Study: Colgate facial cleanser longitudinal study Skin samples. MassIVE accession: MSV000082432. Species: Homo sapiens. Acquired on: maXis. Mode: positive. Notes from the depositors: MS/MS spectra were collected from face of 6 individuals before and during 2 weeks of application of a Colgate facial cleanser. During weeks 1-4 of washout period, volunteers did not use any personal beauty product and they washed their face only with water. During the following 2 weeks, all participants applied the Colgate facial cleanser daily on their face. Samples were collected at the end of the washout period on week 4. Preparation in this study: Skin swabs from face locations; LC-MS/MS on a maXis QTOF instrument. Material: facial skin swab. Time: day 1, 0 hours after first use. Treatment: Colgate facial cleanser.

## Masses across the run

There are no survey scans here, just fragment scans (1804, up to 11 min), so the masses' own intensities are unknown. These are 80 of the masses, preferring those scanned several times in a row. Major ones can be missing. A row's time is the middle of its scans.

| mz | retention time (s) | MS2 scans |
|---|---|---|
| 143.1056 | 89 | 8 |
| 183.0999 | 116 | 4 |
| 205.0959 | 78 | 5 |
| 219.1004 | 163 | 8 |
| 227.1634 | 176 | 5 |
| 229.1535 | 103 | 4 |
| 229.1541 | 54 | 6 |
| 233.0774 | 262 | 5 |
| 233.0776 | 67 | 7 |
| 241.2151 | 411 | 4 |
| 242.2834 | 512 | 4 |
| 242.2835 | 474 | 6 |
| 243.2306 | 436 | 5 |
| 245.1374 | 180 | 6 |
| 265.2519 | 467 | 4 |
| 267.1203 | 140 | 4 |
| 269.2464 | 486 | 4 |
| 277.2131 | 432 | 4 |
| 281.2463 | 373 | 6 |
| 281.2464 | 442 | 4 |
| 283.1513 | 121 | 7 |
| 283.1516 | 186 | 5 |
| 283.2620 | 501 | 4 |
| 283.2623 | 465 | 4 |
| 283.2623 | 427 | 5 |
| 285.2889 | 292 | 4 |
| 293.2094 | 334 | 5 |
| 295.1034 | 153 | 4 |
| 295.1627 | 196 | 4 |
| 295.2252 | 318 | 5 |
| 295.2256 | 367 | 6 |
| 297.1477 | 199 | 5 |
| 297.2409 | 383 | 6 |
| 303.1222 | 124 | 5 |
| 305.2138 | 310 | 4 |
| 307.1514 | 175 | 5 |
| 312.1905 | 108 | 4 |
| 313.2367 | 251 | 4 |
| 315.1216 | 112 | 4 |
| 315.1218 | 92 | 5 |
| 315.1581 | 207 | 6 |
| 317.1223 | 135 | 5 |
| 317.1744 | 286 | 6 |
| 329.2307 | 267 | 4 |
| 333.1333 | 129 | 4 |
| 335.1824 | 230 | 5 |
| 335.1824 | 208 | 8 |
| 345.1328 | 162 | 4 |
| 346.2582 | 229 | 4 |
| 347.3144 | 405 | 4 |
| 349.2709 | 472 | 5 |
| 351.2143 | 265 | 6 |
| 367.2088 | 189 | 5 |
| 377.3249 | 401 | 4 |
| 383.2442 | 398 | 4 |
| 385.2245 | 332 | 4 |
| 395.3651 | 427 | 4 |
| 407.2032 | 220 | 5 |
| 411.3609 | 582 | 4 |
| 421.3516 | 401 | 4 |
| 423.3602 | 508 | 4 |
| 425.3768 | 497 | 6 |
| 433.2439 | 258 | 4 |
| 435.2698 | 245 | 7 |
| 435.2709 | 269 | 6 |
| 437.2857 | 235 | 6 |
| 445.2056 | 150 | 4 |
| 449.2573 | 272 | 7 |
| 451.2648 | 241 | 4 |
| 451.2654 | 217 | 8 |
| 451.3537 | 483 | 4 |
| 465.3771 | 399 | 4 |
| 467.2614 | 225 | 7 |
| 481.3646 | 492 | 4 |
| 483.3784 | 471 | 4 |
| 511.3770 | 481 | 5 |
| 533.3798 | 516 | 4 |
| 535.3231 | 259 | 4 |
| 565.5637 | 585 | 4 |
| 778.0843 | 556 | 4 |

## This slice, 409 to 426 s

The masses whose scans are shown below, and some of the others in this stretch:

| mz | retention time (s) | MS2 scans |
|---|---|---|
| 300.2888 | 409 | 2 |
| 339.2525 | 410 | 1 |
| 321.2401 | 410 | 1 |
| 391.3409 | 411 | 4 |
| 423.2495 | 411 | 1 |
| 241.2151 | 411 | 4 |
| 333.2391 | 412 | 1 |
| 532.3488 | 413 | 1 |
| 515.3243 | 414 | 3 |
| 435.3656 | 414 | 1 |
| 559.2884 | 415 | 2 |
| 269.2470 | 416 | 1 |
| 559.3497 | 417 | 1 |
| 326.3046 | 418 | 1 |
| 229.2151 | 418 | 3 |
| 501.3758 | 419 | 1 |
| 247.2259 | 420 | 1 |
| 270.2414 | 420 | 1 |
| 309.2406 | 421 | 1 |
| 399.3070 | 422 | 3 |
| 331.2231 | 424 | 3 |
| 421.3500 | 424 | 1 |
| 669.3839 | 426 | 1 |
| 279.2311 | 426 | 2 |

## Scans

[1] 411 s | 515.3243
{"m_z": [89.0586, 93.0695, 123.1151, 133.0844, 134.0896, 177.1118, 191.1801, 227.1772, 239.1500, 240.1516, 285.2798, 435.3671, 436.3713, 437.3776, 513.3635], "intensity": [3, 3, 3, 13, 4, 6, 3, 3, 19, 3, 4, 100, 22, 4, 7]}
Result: [M+H]+ of C24H50O9S; a weak lead is CCCCCCCCCCCCCCOCCOCCOCCOCCOCCOS(=O)(=O)O or something close to it. Likely class: Organic sulfuric acids and derivatives.
Peak formulas, by exact mass: 435.3671: C24H51O6+ (loss of SO3); 239.1500: C10H23O6+; 177.1118: C8H17O4+; 133.0844: C6H13O3+

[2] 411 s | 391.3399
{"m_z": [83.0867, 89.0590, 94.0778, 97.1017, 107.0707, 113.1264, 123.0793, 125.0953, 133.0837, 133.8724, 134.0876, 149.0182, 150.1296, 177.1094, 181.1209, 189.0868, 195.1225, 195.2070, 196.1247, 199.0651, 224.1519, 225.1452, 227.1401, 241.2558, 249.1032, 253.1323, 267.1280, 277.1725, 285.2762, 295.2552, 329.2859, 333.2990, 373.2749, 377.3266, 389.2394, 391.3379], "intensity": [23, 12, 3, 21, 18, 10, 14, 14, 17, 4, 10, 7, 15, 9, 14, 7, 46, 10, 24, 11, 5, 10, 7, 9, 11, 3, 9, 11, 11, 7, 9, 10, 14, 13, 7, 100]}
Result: Best ion formula, uncertain: C22H47O5+. This scan alone may not settle the call.

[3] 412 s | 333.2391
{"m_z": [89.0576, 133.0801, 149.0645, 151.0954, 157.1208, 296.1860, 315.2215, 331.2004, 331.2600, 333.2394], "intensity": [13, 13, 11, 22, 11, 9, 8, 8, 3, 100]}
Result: Best ion formula, uncertain: C16H33N2O5+. This scan alone may not settle the call.

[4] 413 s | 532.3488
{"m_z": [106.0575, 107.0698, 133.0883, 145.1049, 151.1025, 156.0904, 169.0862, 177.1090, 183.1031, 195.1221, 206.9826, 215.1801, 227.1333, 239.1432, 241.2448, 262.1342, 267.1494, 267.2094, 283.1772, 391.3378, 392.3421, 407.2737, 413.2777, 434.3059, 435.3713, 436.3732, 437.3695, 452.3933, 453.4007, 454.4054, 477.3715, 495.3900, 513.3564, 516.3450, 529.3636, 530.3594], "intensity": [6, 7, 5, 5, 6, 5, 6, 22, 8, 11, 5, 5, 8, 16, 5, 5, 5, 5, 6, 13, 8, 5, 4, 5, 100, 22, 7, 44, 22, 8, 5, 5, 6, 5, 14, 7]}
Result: Appears at about the same time as scan 1, and the two masses fit one molecule, C24H50O9S, as [M+H]+ there and [M+NH4]+ here. The ion is then C24H54NO9S+.

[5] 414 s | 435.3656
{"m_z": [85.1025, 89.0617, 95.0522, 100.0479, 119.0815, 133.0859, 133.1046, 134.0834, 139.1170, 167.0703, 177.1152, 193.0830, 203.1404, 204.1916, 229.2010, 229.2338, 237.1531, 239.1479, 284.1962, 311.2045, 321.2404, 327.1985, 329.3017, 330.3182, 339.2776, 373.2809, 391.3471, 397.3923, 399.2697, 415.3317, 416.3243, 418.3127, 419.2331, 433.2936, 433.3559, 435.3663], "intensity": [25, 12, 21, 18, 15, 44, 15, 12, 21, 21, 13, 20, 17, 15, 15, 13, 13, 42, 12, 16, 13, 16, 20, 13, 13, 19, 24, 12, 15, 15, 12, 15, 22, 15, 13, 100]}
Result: Best ion formula, uncertain: C24H51O6+. This scan alone may not settle the call. Much of the strong signal is not assigned to this ion.

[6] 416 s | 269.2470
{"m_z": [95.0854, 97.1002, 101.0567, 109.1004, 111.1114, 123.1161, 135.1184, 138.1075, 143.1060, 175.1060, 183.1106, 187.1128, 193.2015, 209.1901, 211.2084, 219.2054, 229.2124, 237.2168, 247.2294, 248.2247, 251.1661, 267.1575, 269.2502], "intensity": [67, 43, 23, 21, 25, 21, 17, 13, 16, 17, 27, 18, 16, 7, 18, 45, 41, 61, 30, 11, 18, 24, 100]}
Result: Fragments with one fitting formula: 97.1002 C7H13+, 95.0854 C7H11+.

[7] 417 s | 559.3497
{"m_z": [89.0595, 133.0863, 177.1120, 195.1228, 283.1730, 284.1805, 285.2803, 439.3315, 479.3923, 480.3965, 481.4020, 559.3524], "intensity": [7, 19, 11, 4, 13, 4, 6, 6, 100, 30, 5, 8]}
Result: [M+H]+ of C26H54O10S; a weak lead is CCCCCCCCCCCCCCOCCOCCOCCOCCOCCOCCOS(=O)(=O)O or something close to it. Likely class: Organic sulfuric acids and derivatives.
Peak formulas, by exact mass: 559.3524: C26H55O10S+ (precursor); 479.3923: C26H55O7+ (loss of SO3); 285.2803: C18H37O2+; 195.1228: C8H19O5+; 177.1120: C8H17O4+; 133.0863: C6H13O3+; 89.0595: C4H9O2+

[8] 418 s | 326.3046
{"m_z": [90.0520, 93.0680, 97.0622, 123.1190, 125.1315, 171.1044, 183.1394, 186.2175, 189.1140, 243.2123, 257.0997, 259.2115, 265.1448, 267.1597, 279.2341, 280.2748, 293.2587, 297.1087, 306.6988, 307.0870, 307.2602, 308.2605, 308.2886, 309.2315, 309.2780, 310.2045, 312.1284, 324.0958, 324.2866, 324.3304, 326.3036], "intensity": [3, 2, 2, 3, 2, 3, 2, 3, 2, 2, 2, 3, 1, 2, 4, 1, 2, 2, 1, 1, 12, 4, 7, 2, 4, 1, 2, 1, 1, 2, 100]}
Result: The ion is C20H40NO2+.

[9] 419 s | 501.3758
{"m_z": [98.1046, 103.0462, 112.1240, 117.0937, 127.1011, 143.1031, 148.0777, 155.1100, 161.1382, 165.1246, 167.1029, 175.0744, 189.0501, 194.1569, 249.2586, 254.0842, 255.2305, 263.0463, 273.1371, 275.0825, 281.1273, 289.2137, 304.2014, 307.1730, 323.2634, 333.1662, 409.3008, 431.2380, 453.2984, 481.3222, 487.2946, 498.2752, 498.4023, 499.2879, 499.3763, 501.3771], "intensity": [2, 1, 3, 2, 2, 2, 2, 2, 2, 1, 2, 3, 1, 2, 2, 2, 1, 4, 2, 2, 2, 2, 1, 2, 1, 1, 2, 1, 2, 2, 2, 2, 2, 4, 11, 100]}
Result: Best ion formula, uncertain: C26H54NaO7+. Another ion of the same compound would help confirm this.

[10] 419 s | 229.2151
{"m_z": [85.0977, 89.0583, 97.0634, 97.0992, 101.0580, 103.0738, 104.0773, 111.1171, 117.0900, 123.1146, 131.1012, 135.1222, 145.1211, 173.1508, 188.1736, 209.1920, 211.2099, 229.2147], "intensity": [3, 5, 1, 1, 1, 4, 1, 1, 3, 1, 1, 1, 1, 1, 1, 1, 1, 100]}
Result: The ion is C14H29O2+. This scan alone may not settle the call.

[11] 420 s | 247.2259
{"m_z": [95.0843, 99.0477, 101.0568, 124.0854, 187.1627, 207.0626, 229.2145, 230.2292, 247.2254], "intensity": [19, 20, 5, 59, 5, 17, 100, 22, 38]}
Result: Best ion formula, uncertain: C14H31O3+. This scan alone may not settle the call.
Peak formulas, by exact mass: 247.2254: C14H31O3+ (precursor); 229.2145: C14H29O2+ (loss of H2O); 95.0843: C7H11+

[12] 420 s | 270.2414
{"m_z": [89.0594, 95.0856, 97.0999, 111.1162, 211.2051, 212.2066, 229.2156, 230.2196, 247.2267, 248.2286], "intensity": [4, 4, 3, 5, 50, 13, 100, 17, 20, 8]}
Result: Best ion formula, uncertain: C16H32NO2+.
Peak formulas, by exact mass: 229.2156: C14H29O2+ (loss of C2H3N); 211.2051: C14H27O+ (loss of C2H5NO); 111.1162: C8H15+ (loss of C8H17NO2)

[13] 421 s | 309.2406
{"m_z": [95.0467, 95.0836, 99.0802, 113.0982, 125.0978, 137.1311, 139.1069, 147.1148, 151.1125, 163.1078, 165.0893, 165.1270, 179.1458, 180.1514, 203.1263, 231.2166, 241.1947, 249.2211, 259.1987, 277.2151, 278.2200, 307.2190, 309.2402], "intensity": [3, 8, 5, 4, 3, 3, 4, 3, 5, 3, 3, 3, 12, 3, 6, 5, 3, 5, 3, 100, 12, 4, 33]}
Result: Ion C19H33O3+, likely [M+H]+ of C19H32O3; structure open. This scan alone may not settle the call.
Peak formulas, by exact mass: 309.2402: C19H33O3+ (precursor); 277.2151: C18H29O2+ (loss of CH4O); 249.2211: C17H29O+ (loss of C2H4O2); 151.1125: C10H15O+ (loss of C9H18O2); 99.0802: C6H11O+

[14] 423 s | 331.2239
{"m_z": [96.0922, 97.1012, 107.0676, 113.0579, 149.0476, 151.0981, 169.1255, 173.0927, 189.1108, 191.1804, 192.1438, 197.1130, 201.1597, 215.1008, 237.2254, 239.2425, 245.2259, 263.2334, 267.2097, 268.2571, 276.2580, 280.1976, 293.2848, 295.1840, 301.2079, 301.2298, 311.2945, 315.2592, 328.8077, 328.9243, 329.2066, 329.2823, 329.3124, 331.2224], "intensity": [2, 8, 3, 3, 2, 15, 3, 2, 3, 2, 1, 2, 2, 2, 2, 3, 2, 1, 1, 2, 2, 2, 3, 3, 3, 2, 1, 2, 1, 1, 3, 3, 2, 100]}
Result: Elutes with scan 13, and together they fit one molecule, C19H32O3, as [M+H]+ there and [M+Na]+ here. The ion is then C19H32NaO3+.

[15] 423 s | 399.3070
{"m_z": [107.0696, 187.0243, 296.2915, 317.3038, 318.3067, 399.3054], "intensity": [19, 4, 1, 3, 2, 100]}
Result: Ion C21H44NaO5+, likely [M+Na]+ of C21H44O5; structure open. Another ion of the same compound would help confirm this.
Peak formulas, by exact mass: 399.3054: C21H44NaO5+ (precursor); 317.3038: C19H41O3+ (loss of C2H3NaO2); 107.0696: C4H11O3+

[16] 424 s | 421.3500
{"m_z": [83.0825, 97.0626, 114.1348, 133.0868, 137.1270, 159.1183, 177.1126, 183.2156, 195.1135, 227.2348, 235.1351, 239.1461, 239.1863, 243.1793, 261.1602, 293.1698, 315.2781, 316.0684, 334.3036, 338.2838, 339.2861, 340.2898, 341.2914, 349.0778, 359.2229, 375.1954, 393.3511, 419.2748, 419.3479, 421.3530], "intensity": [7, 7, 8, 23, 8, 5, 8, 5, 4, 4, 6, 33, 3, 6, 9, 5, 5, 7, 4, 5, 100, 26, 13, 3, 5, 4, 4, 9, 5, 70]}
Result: Ion C23H49O6+, likely [M+H]+ of C23H48O6; structure open. This scan alone may not settle the call.
Peak formulas, by exact mass: 421.3530: C23H49O6+ (precursor); 339.2861: C21H39O3+
Chance of each structure for C23H48O6 [M+H]+: 2-[2-[2-[2-(2-tridecoxyethoxy)ethoxy]ethoxy]ethoxy]ethanol, CCCCCCCCCCCCCOCCOCCOCCOCCOCCO, p=0.30; CCCCCCCOCCOCCOCCOCCOCCOCCCCCC, p=0.08; CCCCCCCCOCCOCCOCCOCCOCCOCCCCC, p=0.08; CCC(CCCCCCOCCOCCOCCOCCOCCO)CC(C)C, p=0.04; CCCCCCCC(CCCCC)OCCOCCOCCOCCOCCO, p=0.04; other, p=0.46

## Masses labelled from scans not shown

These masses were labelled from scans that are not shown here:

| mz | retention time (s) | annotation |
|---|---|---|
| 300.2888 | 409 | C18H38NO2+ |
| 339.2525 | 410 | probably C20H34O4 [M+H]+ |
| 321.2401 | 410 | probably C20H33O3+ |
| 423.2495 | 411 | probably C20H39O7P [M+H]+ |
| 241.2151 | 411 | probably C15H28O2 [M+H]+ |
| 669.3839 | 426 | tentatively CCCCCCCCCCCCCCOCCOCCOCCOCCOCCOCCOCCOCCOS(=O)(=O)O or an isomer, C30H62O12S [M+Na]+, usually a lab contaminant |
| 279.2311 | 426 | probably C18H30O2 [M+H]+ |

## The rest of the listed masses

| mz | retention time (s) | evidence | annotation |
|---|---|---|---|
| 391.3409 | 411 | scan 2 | tentatively C22H47O5+ |
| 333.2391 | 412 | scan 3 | tentatively C16H33N2O5+ |
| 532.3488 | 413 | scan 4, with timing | probably [M+NH4]+ of the molecule that gives 515.3243 (tentatively CCCCCCCCCCCCCCOCCOCCOCCOCCOCCOS(=O)(=O)O or an isomer), usually a lab contaminant |
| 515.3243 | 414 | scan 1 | tentatively CCCCCCCCCCCCCCOCCOCCOCCOCCOCCOS(=O)(=O)O or an isomer, C24H50O9S [M+H]+, usually a lab contaminant |
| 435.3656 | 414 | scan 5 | tentatively C24H51O6+ (the spectrum may be mixed) |
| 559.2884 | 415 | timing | probably [M+2Na-H]+ of the molecule that gives 515.3243 (tentatively CCCCCCCCCCCCCCOCCOCCOCCOCCOCCOS(=O)(=O)O or an isomer), usually a lab contaminant |
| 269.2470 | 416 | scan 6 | not assigned |
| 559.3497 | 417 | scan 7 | tentatively CCCCCCCCCCCCCCOCCOCCOCCOCCOCCOCCOS(=O)(=O)O or an isomer, C26H54O10S [M+H]+, usually a lab contaminant |
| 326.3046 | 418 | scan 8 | probably C20H40NO2+ |
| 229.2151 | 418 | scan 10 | probably C14H29O2+ |
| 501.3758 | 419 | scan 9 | tentatively C26H54NaO7+ |
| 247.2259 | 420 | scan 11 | tentatively C14H31O3+ |
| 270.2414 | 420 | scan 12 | tentatively C16H32NO2+ |
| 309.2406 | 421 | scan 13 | probably C19H32O3 [M+H]+ |
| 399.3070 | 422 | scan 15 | probably C21H44O5 [M+Na]+ |
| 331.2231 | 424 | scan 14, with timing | probably [M+Na]+ of the molecule that gives 309.2406 (C19H32O3) |
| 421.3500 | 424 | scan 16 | probably C23H48O6 [M+H]+ |

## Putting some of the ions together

- At 414 s, 3 masses probably come from one molecule, tentatively CCCCCCCCCCCCCCOCCOCCOCCOCCOCCOS(=O)(=O)O or an isomer (C24H50O9S), usually a lab contaminant: 515.3243 [M+H]+, 532.3488 [M+NH4]+ and 559.2884 [M+2Na-H]+.
- At 421 s, 2 masses probably come from one molecule, C19H32O3: 309.2406 [M+H]+ and 331.2231 [M+Na]+.